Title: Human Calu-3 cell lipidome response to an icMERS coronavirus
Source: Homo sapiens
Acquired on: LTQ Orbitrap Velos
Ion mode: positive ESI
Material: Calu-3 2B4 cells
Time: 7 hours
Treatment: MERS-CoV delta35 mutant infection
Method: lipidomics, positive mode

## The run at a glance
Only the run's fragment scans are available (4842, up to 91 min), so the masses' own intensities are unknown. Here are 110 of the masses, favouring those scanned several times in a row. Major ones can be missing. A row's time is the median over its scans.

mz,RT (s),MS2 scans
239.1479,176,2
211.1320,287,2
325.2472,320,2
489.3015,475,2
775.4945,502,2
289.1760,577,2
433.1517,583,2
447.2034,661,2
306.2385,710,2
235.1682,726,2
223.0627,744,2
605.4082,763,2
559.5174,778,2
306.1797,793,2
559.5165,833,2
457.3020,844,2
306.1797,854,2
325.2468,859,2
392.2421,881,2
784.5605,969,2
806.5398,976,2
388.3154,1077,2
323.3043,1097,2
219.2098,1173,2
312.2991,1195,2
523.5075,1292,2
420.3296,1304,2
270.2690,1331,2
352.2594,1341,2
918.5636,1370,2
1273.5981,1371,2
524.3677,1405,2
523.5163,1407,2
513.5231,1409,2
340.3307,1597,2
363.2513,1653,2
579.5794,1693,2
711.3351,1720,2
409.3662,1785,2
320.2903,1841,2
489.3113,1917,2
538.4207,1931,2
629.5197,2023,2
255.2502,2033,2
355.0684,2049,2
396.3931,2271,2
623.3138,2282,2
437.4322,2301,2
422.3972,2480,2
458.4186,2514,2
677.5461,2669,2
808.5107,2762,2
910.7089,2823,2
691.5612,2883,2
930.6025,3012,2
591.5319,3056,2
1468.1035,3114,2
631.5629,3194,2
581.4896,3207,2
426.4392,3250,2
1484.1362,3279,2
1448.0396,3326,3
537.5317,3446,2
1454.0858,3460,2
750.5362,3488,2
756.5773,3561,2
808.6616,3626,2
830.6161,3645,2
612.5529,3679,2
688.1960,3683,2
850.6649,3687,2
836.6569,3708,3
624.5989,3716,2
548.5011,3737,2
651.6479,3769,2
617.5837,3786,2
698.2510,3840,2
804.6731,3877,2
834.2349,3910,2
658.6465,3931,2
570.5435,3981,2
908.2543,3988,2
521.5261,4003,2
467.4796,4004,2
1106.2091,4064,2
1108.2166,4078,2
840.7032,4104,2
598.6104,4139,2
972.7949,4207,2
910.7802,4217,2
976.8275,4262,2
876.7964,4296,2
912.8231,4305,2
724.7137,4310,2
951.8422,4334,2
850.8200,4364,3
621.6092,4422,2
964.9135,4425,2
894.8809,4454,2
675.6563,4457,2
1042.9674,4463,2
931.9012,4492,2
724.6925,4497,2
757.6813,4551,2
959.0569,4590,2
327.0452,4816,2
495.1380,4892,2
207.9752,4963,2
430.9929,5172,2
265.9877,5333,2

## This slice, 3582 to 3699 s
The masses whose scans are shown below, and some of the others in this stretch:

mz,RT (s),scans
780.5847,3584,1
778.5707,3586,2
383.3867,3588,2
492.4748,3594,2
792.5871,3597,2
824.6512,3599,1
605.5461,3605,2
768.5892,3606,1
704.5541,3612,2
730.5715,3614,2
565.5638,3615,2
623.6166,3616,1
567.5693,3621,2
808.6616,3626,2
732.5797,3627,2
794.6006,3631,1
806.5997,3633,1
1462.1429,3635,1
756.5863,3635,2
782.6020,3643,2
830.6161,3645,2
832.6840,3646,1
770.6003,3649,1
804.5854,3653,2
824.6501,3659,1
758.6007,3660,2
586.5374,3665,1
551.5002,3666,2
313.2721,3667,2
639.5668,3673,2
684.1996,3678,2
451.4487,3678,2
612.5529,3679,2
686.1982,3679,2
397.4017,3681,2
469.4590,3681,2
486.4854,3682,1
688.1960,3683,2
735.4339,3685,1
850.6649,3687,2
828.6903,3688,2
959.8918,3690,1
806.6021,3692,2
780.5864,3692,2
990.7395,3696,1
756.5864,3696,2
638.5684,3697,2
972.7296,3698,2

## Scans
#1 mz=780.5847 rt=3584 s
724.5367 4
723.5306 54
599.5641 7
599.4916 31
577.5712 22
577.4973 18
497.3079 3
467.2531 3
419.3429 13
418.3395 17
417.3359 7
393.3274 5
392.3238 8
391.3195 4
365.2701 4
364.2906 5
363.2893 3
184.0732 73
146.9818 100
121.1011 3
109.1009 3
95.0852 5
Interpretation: Best ion formula, uncertain: C45H83NO7P+. This scan alone may not settle the call. (p = 0.83)

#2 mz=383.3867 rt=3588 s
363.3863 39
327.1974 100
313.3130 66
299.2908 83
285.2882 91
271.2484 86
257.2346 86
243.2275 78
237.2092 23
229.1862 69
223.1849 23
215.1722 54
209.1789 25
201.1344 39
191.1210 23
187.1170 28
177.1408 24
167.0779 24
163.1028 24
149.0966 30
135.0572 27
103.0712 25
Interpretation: Best ion formula, uncertain: C25H51O2+. This scan alone may not settle the call. Much of the strong signal is not assigned to this ion.

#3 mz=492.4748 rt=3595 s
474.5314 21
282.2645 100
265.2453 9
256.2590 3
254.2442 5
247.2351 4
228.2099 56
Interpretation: Ion formula C32H62NO2+; adduct and structure open. This scan alone may not settle the call. Much of the strong signal is not assigned to this ion.

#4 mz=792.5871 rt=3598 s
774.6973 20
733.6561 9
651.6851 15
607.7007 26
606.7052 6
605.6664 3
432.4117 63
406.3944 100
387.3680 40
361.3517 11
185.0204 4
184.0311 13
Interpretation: Best ion formula, uncertain: C46H83NO7P+. Much of the strong signal is not assigned to this ion.

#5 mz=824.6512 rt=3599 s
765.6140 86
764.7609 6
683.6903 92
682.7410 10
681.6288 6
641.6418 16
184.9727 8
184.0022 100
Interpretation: Probably PC O-40:4, C48H90NO7P, as [M+H]+. This scan alone may not settle the call. (p = 0.84)

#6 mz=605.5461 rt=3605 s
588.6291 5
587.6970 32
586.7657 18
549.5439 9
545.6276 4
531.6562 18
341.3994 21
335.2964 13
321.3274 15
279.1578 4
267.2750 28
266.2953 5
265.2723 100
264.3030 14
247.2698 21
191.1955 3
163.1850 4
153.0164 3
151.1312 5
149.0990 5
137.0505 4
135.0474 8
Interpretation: Ion formula C39H73O4+; adduct and structure open. This scan alone may not settle the call.

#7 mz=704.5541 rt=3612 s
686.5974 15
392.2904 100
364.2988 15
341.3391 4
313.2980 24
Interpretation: Probably PE O-34:1, C39H78NO7P, as [M+H]+. (p = 0.82)

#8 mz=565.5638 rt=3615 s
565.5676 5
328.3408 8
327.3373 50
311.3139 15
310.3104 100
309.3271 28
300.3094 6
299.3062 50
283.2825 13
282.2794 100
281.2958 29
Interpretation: [M+H]+ of C36H72N2O2; probably N-[2-(hexadecanoylamino)ethyl]octadecanamide, CCCCCCCCCCCCCCCCCC(=O)NCCNC(=O)CCCCCCCCCCCCCCC or a near isomer. (p = 0.73) Class: Fatty Acyls.

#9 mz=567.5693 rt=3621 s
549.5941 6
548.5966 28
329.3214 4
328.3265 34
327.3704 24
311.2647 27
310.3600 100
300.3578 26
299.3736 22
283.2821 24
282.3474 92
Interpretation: Best ion formula, uncertain: C36H73N2O2+. What was isolated is the M+2 isotope of that ion.

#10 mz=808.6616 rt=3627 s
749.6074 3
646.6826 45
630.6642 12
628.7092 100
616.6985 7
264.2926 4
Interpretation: Ion formula C48H90NO8+; adduct and structure open. This scan alone may not settle the call. Much of the strong signal is not assigned to this ion.

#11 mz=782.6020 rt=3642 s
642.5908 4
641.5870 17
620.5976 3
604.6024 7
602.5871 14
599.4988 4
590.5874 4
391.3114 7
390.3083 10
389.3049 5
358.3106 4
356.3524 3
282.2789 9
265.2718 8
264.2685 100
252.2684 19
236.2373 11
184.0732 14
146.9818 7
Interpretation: Best ion formula, uncertain: C45H85NO7P+. This scan alone may not settle the call. (p = 0.70)

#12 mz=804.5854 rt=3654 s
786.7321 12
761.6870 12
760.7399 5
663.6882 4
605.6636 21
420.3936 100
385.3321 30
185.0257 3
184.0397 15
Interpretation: Ion formula C47H83NO7P+; adduct and structure open. This scan alone may not settle the call.

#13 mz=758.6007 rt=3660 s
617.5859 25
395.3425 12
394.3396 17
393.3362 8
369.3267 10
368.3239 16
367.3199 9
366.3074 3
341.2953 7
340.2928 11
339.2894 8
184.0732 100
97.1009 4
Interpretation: Best ion formula, uncertain: C43H85NO7P+. (p = 0.81) Class: Glycerophospholipids.

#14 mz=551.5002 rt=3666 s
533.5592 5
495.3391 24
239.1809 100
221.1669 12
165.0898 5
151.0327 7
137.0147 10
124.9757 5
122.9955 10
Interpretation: Best ion formula, uncertain: C35H67O4+. This scan alone may not settle the call.

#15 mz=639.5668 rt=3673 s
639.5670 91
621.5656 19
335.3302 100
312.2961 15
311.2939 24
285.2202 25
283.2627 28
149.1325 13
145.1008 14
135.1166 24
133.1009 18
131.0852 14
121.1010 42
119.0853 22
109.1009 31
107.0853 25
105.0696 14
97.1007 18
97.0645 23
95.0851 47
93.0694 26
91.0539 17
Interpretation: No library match. Candidate ion formulas, none certain: C43H75O3+ 0.73; C38H75N2O5+ 0.11. Top candidate: [M+H]+ of C43H74O3. By mass alone: 121.1010 C9H13+, 109.1009 C8H13+, 107.0853 C8H11+, 95.0851 C7H11+, 93.0694 C7H9+.

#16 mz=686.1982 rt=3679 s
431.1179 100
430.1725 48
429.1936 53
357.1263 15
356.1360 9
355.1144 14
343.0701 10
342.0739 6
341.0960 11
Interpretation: Reads as siloxane background ion. This scan alone may not settle the call. (p = 0.93)

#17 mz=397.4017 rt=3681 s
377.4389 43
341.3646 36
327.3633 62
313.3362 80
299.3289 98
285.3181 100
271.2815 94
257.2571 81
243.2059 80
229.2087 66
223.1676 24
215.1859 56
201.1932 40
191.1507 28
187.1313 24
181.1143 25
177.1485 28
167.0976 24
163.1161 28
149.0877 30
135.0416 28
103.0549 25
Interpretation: Ion C26H53O2+, likely [M+H]+ of C26H52O2; structure open. Much of the strong signal is not assigned to this ion.

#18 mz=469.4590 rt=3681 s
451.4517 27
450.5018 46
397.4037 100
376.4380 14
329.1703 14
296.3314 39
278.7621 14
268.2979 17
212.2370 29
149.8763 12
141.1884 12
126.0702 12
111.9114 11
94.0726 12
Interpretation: Best ion formula, uncertain: C30H61O3+. This scan alone may not settle the call.

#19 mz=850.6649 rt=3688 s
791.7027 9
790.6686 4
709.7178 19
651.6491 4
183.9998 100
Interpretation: Ion C50H93NO7P+, likely [M+H]+ of C50H92NO7P; structure open. This scan alone may not settle the call. (p = 0.74)

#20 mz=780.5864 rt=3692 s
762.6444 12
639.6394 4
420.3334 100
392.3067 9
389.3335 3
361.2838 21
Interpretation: Best ion formula, uncertain: C45H83NO7P+.

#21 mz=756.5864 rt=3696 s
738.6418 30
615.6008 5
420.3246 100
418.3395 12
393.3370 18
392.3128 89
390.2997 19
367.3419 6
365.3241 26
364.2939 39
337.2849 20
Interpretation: Best ion formula, uncertain: C43H83NO7P+. This scan alone may not settle the call.

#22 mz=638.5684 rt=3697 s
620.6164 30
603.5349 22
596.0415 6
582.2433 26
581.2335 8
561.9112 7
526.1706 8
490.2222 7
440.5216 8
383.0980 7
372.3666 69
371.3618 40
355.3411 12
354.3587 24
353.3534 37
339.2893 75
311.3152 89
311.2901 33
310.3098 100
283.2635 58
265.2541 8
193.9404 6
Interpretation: Ion formula C39H76NO5+; adduct and structure open.

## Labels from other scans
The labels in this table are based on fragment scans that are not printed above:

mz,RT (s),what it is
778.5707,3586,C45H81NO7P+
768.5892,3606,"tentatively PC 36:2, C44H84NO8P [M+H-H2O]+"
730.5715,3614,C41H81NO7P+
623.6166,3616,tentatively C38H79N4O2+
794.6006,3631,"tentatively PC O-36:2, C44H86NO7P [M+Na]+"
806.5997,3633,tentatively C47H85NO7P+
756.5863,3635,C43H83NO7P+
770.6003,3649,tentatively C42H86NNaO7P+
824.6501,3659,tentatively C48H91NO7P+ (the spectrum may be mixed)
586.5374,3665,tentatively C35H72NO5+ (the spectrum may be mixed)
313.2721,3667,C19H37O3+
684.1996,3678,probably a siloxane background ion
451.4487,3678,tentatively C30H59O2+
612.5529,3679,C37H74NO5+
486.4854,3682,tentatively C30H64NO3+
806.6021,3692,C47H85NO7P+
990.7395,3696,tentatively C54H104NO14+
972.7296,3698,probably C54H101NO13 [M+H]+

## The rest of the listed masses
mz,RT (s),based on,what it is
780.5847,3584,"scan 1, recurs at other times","tentatively C45H83NO7P+ (perhaps background, or a peak's tail)"
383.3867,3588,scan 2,tentatively C25H51O2+ (the spectrum may be mixed)
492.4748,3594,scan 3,probably C32H62NO2+ (the spectrum may be mixed)
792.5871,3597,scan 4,tentatively C46H83NO7P+ (the spectrum may be mixed)
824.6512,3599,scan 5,"likely PC O-40:4, C48H90NO7P [M+H]+"
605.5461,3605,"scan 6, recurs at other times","probably C39H73O4+ (perhaps background, or a peak's tail)"
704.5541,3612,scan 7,"likely PE O-34:1, C39H78NO7P [M+H]+"
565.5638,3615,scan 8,"likely N-[2-(hexadecanoylamino)ethyl]octadecanamide or an isomer, C36H72N2O2 [M+H]+, usually a lab contaminant"
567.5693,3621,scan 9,perhaps an isotope peak of C36H73N2O2+
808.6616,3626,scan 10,probably C48H90NO8+ (the spectrum may be mixed)
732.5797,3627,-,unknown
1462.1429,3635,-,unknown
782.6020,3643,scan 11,tentatively C45H85NO7P+
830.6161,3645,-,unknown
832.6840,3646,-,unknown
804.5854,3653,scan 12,probably C47H83NO7P+
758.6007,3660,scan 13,tentatively C43H85NO7P+
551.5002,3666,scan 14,tentatively C35H67O4+
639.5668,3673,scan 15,unknown
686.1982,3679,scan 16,probably a siloxane background ion
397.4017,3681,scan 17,probably C26H52O2 [M+H]+ (the spectrum may be mixed)
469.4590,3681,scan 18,tentatively C30H61O3+
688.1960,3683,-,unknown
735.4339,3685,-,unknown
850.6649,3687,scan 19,probably C50H92NO7P [M+H]+
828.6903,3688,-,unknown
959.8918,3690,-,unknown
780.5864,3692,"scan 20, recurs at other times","tentatively C45H83NO7P+ (perhaps background, or a peak's tail)"
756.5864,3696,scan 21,tentatively C43H83NO7P+
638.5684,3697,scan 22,probably C39H76NO5+